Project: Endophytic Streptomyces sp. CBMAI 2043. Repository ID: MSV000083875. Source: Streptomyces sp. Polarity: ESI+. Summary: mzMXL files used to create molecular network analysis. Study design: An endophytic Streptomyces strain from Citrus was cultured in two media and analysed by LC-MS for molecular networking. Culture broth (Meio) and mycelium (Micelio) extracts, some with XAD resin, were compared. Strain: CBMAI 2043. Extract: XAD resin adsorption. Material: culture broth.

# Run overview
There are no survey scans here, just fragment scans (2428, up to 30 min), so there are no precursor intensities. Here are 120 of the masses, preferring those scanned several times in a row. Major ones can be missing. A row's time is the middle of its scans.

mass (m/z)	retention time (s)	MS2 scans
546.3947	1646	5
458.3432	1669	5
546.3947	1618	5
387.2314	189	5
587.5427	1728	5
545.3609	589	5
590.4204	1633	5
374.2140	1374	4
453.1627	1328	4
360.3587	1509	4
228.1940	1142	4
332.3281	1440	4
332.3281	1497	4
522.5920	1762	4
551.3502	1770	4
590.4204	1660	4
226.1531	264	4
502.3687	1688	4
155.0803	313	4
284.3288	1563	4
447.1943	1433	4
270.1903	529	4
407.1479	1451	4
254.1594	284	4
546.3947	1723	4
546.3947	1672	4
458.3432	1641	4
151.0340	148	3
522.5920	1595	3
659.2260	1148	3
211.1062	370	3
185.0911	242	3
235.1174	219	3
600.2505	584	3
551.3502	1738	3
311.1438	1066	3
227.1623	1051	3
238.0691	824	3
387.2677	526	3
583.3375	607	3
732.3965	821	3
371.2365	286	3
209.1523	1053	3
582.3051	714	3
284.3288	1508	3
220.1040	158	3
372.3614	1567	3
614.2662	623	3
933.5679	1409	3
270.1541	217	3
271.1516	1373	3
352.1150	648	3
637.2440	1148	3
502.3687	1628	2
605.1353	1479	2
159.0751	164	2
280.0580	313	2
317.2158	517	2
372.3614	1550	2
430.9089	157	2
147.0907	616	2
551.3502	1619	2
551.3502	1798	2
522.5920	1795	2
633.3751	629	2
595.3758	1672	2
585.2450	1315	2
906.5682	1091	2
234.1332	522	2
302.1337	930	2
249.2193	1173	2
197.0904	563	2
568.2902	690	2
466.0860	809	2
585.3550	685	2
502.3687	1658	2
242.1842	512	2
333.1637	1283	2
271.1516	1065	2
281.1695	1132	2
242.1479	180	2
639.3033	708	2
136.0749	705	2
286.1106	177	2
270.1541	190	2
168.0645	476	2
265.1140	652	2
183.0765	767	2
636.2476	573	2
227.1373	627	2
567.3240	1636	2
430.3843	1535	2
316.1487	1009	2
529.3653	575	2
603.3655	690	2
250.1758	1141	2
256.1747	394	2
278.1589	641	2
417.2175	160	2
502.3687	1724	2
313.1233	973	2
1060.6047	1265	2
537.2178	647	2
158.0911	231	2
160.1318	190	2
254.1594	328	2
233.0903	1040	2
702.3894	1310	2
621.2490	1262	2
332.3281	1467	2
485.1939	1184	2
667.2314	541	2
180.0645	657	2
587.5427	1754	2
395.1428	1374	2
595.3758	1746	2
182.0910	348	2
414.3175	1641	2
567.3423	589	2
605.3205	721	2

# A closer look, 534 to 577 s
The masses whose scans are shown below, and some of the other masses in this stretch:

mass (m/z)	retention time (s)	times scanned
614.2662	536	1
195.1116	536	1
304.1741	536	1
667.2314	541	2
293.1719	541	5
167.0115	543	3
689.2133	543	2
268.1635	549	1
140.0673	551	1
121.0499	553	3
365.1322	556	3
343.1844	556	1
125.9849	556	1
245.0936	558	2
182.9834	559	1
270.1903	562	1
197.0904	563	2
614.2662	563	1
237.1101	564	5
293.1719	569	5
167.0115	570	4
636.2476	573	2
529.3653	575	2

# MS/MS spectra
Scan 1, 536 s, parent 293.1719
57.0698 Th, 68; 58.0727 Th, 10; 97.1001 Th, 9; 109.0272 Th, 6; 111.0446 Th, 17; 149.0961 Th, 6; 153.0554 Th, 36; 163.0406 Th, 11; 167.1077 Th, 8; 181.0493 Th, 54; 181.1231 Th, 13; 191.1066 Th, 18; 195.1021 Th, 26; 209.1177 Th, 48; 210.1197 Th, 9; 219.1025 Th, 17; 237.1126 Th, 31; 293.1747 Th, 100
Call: Best ion formula, uncertain: C17H25O4+. This scan alone may not settle the call.
Peaks: m/z 57.0698 C4H9+; m/z 111.0446 C6H7O2+; m/z 149.0961 C10H13O+; m/z 153.0554 C8H9O3+; m/z 167.1077 C10H15O2+; m/z 181.0493 C9H9O4+; m/z 181.1231 C11H17O2+; m/z 191.1066 C12H15O2+; m/z 195.1021 C11H15O3+ loss of C6H10O; m/z 209.1177 C12H17O3+ loss of C5H8O; m/z 219.1025 C13H15O3+ loss of C4H10O; m/z 237.1126 C13H17O4+ loss of C4H8; m/z 293.1747 C17H25O4+ (precursor)

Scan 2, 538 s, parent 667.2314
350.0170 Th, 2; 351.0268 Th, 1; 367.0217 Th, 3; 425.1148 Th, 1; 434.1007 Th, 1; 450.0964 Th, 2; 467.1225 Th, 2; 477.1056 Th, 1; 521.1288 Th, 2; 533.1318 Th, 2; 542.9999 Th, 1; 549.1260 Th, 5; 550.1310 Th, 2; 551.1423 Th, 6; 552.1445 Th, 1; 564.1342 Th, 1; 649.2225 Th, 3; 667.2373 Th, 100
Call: No formula scored well. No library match.

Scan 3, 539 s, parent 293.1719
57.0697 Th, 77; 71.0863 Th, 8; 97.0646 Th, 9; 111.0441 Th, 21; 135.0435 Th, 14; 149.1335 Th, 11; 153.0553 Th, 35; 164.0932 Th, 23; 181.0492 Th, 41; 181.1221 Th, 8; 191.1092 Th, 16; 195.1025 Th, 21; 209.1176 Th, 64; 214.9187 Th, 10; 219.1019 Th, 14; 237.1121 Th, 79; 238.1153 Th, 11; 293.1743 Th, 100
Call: Best ion formula, uncertain: C17H25O4+. This scan alone may not settle the call.
Peaks: m/z 57.0697 C4H9+; m/z 71.0863 C5H11+; m/z 97.0646 C6H9O+; m/z 111.0441 C6H7O2+; m/z 135.0435 C8H7O2+; m/z 149.1335 C11H17+; m/z 153.0553 C8H9O3+; m/z 181.0492 C9H9O4+; m/z 181.1221 C11H17O2+; m/z 195.1025 C11H15O3+ loss of C6H10O; m/z 209.1176 C12H17O3+ loss of C5H8O; m/z 219.1019 C13H15O3+ loss of C4H10O; m/z 237.1121 C13H17O4+ loss of C4H8; m/z 293.1743 C17H25O4+ (precursor)

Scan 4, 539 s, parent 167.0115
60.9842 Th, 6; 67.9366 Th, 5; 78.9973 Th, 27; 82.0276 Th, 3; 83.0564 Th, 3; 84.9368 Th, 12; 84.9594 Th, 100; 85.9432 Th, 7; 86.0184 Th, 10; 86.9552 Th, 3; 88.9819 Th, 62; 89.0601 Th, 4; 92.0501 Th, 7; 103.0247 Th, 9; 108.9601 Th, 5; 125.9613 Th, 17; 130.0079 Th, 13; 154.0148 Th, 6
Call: Reads as inorganic or metal-containing ion.

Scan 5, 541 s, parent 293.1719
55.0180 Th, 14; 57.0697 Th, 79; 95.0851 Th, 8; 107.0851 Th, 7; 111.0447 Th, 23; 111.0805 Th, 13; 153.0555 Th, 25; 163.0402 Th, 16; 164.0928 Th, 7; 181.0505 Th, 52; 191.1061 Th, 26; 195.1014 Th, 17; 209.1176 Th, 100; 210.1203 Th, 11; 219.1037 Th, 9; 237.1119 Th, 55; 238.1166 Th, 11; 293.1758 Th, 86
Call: Best ion formula, uncertain: C17H25O4+. This scan alone may not settle the call.
Peaks: m/z 55.0180 C3H3O+; m/z 57.0697 C4H9+; m/z 95.0851 C7H11+; m/z 107.0851 C8H11+; m/z 111.0447 C6H7O2+; m/z 111.0805 C7H11O+; m/z 153.0555 C8H9O3+; m/z 181.0505 C9H9O4+; m/z 191.1061 C12H15O2+; m/z 195.1014 C11H15O3+ loss of C6H10O; m/z 209.1176 C12H17O3+ loss of C5H8O; m/z 237.1119 C13H17O4+ loss of C4H8; m/z 293.1758 C17H25O4+ (precursor)

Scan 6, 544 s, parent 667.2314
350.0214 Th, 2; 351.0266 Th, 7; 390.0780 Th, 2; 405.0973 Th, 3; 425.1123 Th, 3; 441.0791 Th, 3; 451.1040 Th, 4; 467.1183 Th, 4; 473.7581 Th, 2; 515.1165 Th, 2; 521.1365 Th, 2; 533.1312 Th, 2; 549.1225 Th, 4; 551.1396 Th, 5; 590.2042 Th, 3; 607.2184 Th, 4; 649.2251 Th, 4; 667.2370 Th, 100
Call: Mass differences fit H2O to 649.2251, C2H4O2 to 607.2184. No formula scored well. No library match.

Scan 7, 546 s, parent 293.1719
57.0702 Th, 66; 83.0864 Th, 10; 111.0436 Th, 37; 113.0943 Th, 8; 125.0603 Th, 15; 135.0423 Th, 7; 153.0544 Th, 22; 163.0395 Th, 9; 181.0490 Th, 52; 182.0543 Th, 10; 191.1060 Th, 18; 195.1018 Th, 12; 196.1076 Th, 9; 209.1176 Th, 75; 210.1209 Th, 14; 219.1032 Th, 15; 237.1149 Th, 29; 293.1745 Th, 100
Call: Best ion formula, uncertain: C17H25O4+. This scan alone may not settle the call.
Peaks: m/z 57.0702 C4H9+; m/z 83.0864 C6H11+; m/z 111.0436 C6H7O2+; m/z 125.0603 C7H9O2+; m/z 153.0544 C8H9O3+; m/z 163.0395 C9H7O3+; m/z 181.0490 C9H9O4+; m/z 191.1060 C12H15O2+; m/z 195.1018 C11H15O3+ loss of C6H10O; m/z 209.1176 C12H17O3+ loss of C5H8O; m/z 293.1745 C17H25O4+ (precursor)

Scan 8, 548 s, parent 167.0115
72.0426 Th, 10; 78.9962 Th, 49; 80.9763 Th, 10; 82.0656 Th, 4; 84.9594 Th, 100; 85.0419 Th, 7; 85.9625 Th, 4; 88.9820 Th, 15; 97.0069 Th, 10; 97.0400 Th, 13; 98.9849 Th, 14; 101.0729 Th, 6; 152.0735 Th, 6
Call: Reads as inorganic or metal-containing ion. This scan alone may not settle the call.

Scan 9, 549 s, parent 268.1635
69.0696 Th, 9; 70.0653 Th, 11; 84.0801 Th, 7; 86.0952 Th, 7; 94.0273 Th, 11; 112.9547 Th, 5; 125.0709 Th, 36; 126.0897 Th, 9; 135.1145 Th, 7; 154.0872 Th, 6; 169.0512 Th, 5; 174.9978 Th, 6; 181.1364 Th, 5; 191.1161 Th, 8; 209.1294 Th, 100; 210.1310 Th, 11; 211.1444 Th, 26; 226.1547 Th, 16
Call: Best ion formula, uncertain: C13H22N3O3+.
Peaks: m/z 69.0696 C5H9+; m/z 70.0653 C4H8N+; m/z 84.0801 C5H10N+; m/z 125.0709 C6H9N2O+; m/z 154.0872 C8H12NO2+; m/z 209.1294 C11H17N2O2+ loss of C2H5NO; m/z 211.1444 C11H19N2O2+ loss of C2H3NO; m/z 226.1547 C11H20N3O2+ loss of C2H2O

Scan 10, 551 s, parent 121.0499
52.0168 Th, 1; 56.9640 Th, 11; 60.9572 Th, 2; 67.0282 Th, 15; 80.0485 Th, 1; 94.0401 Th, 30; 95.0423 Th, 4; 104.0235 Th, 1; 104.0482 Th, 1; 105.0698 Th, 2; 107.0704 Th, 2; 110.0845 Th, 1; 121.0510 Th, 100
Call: Likely formula C5H4N4 ([M+H]+, ion C5H5N4+). This scan alone may not settle the call.
Peaks: m/z 67.0282 C3H3N2+ loss of C2H2N2; m/z 94.0401 C4H4N3+ loss of HCN; m/z 121.0510 C5H5N4+ (precursor)
Chance of each structure for C5H4N4 [M+H]+: 0.34 Purine, c1ncc2nc[nH]c2n1; 0.05 1H-pyrrolo[2,3-d]imidazol-5-imine, N=C1C=c2[nH]cnc2=N1; 0.04 2-(1H-azirin-2-yl)-1,3,5-triazine, C1=C(c2ncncn2)N1; 0.03 2,4,7,8-tetrazabicyclo[4.2.1]nona-1(8),2,4,6(9)-tetraene, C1=NC=Nc2cc1[nH]n2; 0.54 not listed

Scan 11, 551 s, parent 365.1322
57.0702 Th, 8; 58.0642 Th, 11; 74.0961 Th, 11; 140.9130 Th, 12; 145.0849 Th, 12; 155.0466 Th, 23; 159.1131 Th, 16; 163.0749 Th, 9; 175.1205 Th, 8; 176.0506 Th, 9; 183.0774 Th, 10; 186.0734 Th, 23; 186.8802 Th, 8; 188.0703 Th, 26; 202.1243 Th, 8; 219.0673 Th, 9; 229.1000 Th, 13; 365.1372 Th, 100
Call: By mass alone: 159.1131 C7H15N2O2+, 74.0961 C4H12N+, 57.0702 C4H9+. No formula scored well. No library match.

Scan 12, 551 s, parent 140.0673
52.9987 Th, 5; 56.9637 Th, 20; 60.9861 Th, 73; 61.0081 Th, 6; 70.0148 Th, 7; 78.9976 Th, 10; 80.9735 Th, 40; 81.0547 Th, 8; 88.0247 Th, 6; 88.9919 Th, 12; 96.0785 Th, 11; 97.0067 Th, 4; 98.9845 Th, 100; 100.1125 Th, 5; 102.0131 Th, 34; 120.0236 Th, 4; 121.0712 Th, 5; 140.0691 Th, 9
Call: Best ion formula, uncertain: C5H11NNaO2+. This spectrum alone may not be enough to confirm it. Much of the strong signal is not assigned to this ion.

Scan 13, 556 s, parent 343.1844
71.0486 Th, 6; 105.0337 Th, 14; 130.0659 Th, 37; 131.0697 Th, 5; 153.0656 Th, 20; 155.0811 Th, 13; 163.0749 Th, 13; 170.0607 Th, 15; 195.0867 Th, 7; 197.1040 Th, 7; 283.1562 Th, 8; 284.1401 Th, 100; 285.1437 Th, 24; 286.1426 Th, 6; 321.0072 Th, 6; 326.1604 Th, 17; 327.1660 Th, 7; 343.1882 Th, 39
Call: Likely formula C17H22N6O2 ([M+H]+, ion C17H23N6O2+).
Peaks: m/z 71.0486 C4H7O+; m/z 105.0337 C7H5O+; m/z 130.0659 C9H8N+; m/z 153.0656 C7H9N2O2+; m/z 155.0811 C7H11N2O2+; m/z 163.0749 C10H11O2+; m/z 170.0607 C11H8NO+; m/z 195.0867 C8H11N4O2+; m/z 197.1040 C8H13N4O2+; m/z 283.1562 C16H19N4O+ loss of CH4N2O; m/z 284.1401 C16H18N3O2+ loss of CH5N3; m/z 326.1604 C17H20N5O2+ loss of NH3; m/z 343.1882 C17H23N6O2+ (precursor)
Chance of each structure for C17H22N6O2 [M+H]+: 0.17 NC(N)=NCCCC1NC(=O)C(Cc2c[nH]c3ccccc23)NC1=O; 0.83 not listed

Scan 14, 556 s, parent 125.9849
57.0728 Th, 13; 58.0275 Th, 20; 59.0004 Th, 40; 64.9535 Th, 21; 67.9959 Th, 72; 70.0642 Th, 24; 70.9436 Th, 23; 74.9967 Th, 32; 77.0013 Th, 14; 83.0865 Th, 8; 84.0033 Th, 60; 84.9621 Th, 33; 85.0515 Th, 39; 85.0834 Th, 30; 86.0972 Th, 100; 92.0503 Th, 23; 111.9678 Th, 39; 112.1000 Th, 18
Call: No formula scored well. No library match.

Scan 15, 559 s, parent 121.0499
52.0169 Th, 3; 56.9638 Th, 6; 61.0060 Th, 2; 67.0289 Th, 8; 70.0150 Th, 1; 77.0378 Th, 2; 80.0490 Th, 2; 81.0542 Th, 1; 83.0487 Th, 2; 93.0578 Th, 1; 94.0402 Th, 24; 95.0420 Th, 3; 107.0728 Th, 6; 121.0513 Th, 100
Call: Tentatively Purine, c1ncc2nc[nH]c2n1 (C5H4N4, [M+H]+).
Peaks: m/z 67.0289 C3H3N2+ loss of C2H2N2; m/z 94.0402 C4H4N3+ loss of HCN; m/z 121.0513 C5H5N4+ (precursor)
Chance of each structure for C5H4N4 [M+H]+: 0.70 Purine, c1ncc2nc[nH]c2n1; 0.03 2,4,7,8-tetrazabicyclo[4.2.1]nona-1(8),2,4,6(9)-tetraene, C1=NC=Nc2cc1[nH]n2; 0.27 not listed

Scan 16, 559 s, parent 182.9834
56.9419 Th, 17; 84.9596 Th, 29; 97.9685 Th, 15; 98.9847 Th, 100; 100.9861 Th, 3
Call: Reads as inorganic or metal-containing ion.

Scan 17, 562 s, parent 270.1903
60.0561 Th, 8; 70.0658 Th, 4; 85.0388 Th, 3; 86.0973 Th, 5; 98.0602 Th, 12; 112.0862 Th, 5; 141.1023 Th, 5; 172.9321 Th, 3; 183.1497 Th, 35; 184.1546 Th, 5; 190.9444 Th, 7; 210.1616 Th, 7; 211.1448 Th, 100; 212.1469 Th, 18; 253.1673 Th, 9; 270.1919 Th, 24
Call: Likely formula C12H23N5O2 ([M+H]+, ion C12H24N5O2+). Likely class: Carboxylic acids and derivatives.
Peaks: m/z 70.0658 C4H8N+; m/z 86.0973 C5H12N+; m/z 98.0602 C5H8NO+; m/z 112.0862 C5H10N3+; m/z 141.1023 C7H13N2O+; m/z 183.1497 C10H19N2O+ loss of C2H5N3O; m/z 211.1448 C11H19N2O2+ loss of CH5N3; m/z 253.1673 C12H21N4O2+ loss of NH3; m/z 270.1919 C12H24N5O2+ (precursor)
Chance of each structure for C12H23N5O2 [M+H]+: 0.44 cyclo(L-Leu-Arg), CC(C)CC1NC(=O)C(CCCNC(=N)N)NC1=O; 0.07 CCC(C)C1NC(=O)C(CCCNC(=N)N)NC1=O (in silico); 0.49 not listed

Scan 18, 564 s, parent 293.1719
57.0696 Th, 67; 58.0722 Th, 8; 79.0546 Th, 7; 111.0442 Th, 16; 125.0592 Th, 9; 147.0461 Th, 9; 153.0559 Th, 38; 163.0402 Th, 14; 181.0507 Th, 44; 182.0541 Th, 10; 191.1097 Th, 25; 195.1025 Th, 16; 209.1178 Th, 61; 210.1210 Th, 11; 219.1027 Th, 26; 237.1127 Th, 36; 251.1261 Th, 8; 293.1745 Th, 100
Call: Likely formula C17H24O4 ([M+H]+, ion C17H25O4+). This scan alone may not settle the call.
Peaks: m/z 57.0696 C4H9+; m/z 79.0546 C6H7+; m/z 111.0442 C6H7O2+; m/z 125.0592 C7H9O2+; m/z 195.1025 C11H15O3+ loss of C6H10O; m/z 209.1178 C12H17O3+ loss of C5H8O; m/z 219.1027 C13H15O3+ loss of C4H10O; m/z 237.1127 C13H17O4+ loss of C4H8; m/z 293.1745 C17H25O4+ (precursor)

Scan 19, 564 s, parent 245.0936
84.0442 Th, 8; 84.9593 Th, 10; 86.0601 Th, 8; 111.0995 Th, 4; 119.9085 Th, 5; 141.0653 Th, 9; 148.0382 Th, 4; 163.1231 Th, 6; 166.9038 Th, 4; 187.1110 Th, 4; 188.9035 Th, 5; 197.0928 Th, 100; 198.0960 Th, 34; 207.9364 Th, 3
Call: Best ion formula, uncertain: C10H17N2O3S+.
Peaks: m/z 84.0442 C4H6NO+; m/z 86.0601 C4H8NO+; m/z 141.0653 C6H9N2O2+; m/z 163.1231 C10H15N2+ loss of H2O3S; m/z 197.0928 C9H13N2O3+ loss of CH4S

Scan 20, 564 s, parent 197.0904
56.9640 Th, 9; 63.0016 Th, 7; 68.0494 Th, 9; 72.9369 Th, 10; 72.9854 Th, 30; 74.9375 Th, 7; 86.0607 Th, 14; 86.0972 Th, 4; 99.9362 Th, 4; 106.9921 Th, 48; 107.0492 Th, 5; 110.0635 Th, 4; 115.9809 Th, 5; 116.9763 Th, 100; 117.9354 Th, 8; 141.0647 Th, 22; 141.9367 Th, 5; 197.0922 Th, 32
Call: Best ion formula, uncertain: C9H13N2O3+. This spectrum alone may not be enough to confirm it. Much of the strong signal is not assigned to this ion.

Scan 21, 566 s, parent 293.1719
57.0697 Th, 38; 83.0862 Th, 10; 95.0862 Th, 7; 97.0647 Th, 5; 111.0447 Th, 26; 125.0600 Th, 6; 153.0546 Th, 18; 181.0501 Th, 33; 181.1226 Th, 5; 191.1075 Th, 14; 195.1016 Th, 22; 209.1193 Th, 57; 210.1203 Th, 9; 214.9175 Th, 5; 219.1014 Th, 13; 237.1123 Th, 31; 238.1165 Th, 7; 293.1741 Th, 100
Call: Best ion formula, uncertain: C17H25O4+. This scan alone may not settle the call.
Peaks: m/z 57.0697 C4H9+; m/z 83.0862 C6H11+; m/z 95.0862 C7H11+; m/z 97.0647 C6H9O+; m/z 111.0447 C6H7O2+; m/z 125.0600 C7H9O2+; m/z 153.0546 C8H9O3+; m/z 181.0501 C9H9O4+; m/z 181.1226 C11H17O2+; m/z 191.1075 C12H15O2+; m/z 195.1016 C11H15O3+ loss of C6H10O; m/z 219.1014 C13H15O3+ loss of C4H10O; m/z 237.1123 C13H17O4+ loss of C4H8; m/z 293.1741 C17H25O4+ (precursor)

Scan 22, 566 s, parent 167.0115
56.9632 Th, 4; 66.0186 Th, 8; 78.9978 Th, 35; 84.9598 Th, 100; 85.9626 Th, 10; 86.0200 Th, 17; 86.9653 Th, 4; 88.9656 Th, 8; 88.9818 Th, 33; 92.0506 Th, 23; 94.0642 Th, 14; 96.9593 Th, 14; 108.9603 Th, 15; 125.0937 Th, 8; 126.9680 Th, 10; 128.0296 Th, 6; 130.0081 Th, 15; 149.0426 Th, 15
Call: Reads as inorganic or metal-containing ion.

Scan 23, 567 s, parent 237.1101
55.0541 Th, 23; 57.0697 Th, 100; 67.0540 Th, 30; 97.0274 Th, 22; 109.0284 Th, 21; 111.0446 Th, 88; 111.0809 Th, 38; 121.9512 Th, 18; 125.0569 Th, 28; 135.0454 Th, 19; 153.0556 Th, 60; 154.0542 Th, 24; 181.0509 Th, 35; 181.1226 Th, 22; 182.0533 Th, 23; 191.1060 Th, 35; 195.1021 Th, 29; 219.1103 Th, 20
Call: Mass differences fit C2H2O to 195.1021, CH2O2 to 191.1060. By mass alone: 111.0809 C7H11O+, 111.0446 C6H7O2+, 67.0540 C5H7+, 57.0697 C4H9+, 55.0541 C4H7+. No formula scored well. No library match.

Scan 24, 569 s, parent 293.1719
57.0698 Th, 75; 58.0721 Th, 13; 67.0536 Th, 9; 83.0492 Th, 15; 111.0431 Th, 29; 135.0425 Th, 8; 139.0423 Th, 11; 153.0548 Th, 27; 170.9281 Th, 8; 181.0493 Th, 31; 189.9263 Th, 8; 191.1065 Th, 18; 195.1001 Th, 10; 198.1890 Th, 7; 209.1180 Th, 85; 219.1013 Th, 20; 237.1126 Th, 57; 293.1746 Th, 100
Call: Best ion formula, uncertain: C17H25O4+. This scan alone may not settle the call.
Peaks: m/z 57.0698 C4H9+; m/z 67.0536 C5H7+; m/z 83.0492 C5H7O+; m/z 153.0548 C8H9O3+; m/z 181.0493 C9H9O4+; m/z 191.1065 C12H15O2+; m/z 209.1180 C12H17O3+ loss of C5H8O; m/z 219.1013 C13H15O3+ loss of C4H10O; m/z 237.1126 C13H17O4+ loss of C4H8; m/z 293.1746 C17H25O4+ (precursor)

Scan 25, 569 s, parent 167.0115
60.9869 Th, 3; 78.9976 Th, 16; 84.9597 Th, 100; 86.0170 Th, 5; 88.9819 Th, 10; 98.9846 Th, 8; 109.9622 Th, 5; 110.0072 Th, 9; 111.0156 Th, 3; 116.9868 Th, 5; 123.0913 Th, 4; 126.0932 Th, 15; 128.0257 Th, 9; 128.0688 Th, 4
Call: Reads as inorganic or metal-containing ion. This scan alone may not settle the call.

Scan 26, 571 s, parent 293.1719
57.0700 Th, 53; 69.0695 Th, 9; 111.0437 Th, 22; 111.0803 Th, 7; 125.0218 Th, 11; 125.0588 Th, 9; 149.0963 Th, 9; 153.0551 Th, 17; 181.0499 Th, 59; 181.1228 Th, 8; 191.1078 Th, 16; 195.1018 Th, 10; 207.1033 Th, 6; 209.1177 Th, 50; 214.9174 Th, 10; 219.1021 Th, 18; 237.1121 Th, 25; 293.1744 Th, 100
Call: Best ion formula, uncertain: C17H25O4+. This scan alone may not settle the call.
Peaks: m/z 57.0700 C4H9+; m/z 69.0695 C5H9+; m/z 111.0437 C6H7O2+; m/z 111.0803 C7H11O+; m/z 125.0588 C7H9O2+; m/z 149.0963 C10H13O+; m/z 153.0551 C8H9O3+; m/z 181.0499 C9H9O4+; m/z 181.1228 C11H17O2+; m/z 195.1018 C11H15O3+ loss of C6H10O; m/z 209.1177 C12H17O3+ loss of C5H8O; m/z 219.1021 C13H15O3+ loss of C4H10O; m/z 237.1121 C13H17O4+ loss of C4H8; m/z 293.1744 C17H25O4+ (precursor)

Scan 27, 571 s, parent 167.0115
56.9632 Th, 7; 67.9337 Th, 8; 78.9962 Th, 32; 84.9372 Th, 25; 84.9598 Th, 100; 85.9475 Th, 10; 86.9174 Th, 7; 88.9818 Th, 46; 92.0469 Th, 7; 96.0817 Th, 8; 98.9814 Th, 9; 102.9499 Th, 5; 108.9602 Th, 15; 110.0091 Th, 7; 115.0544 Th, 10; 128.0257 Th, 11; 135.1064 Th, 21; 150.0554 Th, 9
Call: Reads as inorganic or metal-containing ion. This scan alone may not settle the call.

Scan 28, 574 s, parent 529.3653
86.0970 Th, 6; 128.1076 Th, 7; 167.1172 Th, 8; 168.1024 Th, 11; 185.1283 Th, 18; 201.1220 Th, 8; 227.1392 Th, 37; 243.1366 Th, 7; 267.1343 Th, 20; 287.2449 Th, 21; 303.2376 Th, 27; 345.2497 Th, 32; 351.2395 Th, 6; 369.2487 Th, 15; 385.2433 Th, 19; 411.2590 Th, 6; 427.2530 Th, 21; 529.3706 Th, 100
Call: Likely formula C25H48N6O6 ([M+H]+, ion C25H49N6O6+).
Peaks: m/z 86.0970 C5H12N+; m/z 128.1076 C7H14NO+; m/z 167.1172 C9H15N2O+; m/z 168.1024 C9H14NO2+; m/z 185.1283 C9H17N2O2+; m/z 227.1392 C11H19N2O3+; m/z 287.2449 C14H31N4O2+; m/z 303.2376 C14H31N4O3+; m/z 345.2497 C16H33N4O4+; m/z 351.2395 C18H31N4O3+; m/z 369.2487 C18H33N4O4+; m/z 385.2433 C18H33N4O5+; m/z 411.2590 C20H35N4O5+; m/z 529.3706 C25H49N6O6+ (precursor)
Chance of each structure for C25H48N6O6 [M+H]+: 0.05 CC(=O)NCCCCCNC(=O)CCC(=O)NCCCCCNC(=O)CCC(=O)N(O)CCCCCN (in silico); 0.04 CC(=O)NCCCCCNC(=O)CCC(=O)N(O)CCCCCNC(=O)CCC(=O)NCCCCCN (in silico); 0.03 CC(=O)NCCCCCNC(=O)CCC(=O)NCCCCCNC(=O)CCC(=O)NCCCCCNO; 0.88 not listed

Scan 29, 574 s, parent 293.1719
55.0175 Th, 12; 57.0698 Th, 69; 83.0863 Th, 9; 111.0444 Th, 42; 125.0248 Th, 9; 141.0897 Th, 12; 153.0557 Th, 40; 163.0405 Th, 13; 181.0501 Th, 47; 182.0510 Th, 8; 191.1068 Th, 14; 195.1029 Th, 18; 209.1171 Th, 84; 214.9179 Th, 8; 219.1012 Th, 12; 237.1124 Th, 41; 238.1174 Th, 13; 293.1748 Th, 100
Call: Best ion formula, uncertain: C17H25O4+. This scan alone may not settle the call.
Peaks: m/z 55.0175 C3H3O+; m/z 57.0698 C4H9+; m/z 83.0863 C6H11+; m/z 111.0444 C6H7O2+; m/z 181.0501 C9H9O4+; m/z 191.1068 C12H15O2+; m/z 209.1171 C12H17O3+ loss of C5H8O; m/z 219.1012 C13H15O3+ loss of C4H10O; m/z 237.1124 C13H17O4+ loss of C4H8; m/z 293.1748 C17H25O4+ (precursor)

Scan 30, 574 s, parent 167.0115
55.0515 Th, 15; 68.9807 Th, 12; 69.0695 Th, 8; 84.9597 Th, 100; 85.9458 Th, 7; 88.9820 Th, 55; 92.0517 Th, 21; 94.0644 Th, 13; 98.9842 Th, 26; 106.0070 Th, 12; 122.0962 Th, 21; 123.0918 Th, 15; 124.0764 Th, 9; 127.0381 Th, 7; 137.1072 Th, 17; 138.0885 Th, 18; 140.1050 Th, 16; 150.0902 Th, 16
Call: Reads as inorganic or metal-containing ion. This scan alone may not settle the call.

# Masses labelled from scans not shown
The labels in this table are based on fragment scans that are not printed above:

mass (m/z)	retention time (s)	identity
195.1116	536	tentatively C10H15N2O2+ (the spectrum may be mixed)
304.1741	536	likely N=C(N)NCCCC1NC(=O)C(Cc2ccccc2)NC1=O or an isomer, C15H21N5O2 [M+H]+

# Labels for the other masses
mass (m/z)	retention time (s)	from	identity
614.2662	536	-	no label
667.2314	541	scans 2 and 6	no label
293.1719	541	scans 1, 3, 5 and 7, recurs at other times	tentatively C17H25O4+ (perhaps background, or a peak's tail)
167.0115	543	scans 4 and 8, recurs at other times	probably an inorganic or metal-containing ion (perhaps background, or a peak's tail)
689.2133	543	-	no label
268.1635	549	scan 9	tentatively C13H22N3O3+
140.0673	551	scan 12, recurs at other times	tentatively C5H11NNaO2+ (the spectrum may be mixed) (perhaps background, or a peak's tail)
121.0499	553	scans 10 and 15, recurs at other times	tentatively Purine, C5H4N4 [M+H]+ (perhaps background, or a peak's tail)
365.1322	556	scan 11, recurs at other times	no label (perhaps background, or a peak's tail)
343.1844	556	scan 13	probably C17H22N6O2 [M+H]+
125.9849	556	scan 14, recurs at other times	no label (perhaps background, or a peak's tail)
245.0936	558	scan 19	tentatively C10H17N2O3S+
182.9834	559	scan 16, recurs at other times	probably an inorganic or metal-containing ion (perhaps background, or a peak's tail)
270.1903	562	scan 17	probably C12H23N5O2 [M+H]+
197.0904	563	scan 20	tentatively C9H13N2O3+ (the spectrum may be mixed)
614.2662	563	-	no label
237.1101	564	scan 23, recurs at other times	no label (perhaps background, or a peak's tail)
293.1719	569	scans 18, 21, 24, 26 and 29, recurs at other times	probably C17H24O4 [M+H]+ (perhaps background, or a peak's tail)
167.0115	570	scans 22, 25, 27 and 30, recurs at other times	probably an inorganic or metal-containing ion (perhaps background, or a peak's tail)
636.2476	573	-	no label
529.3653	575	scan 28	probably C25H48N6O6 [M+H]+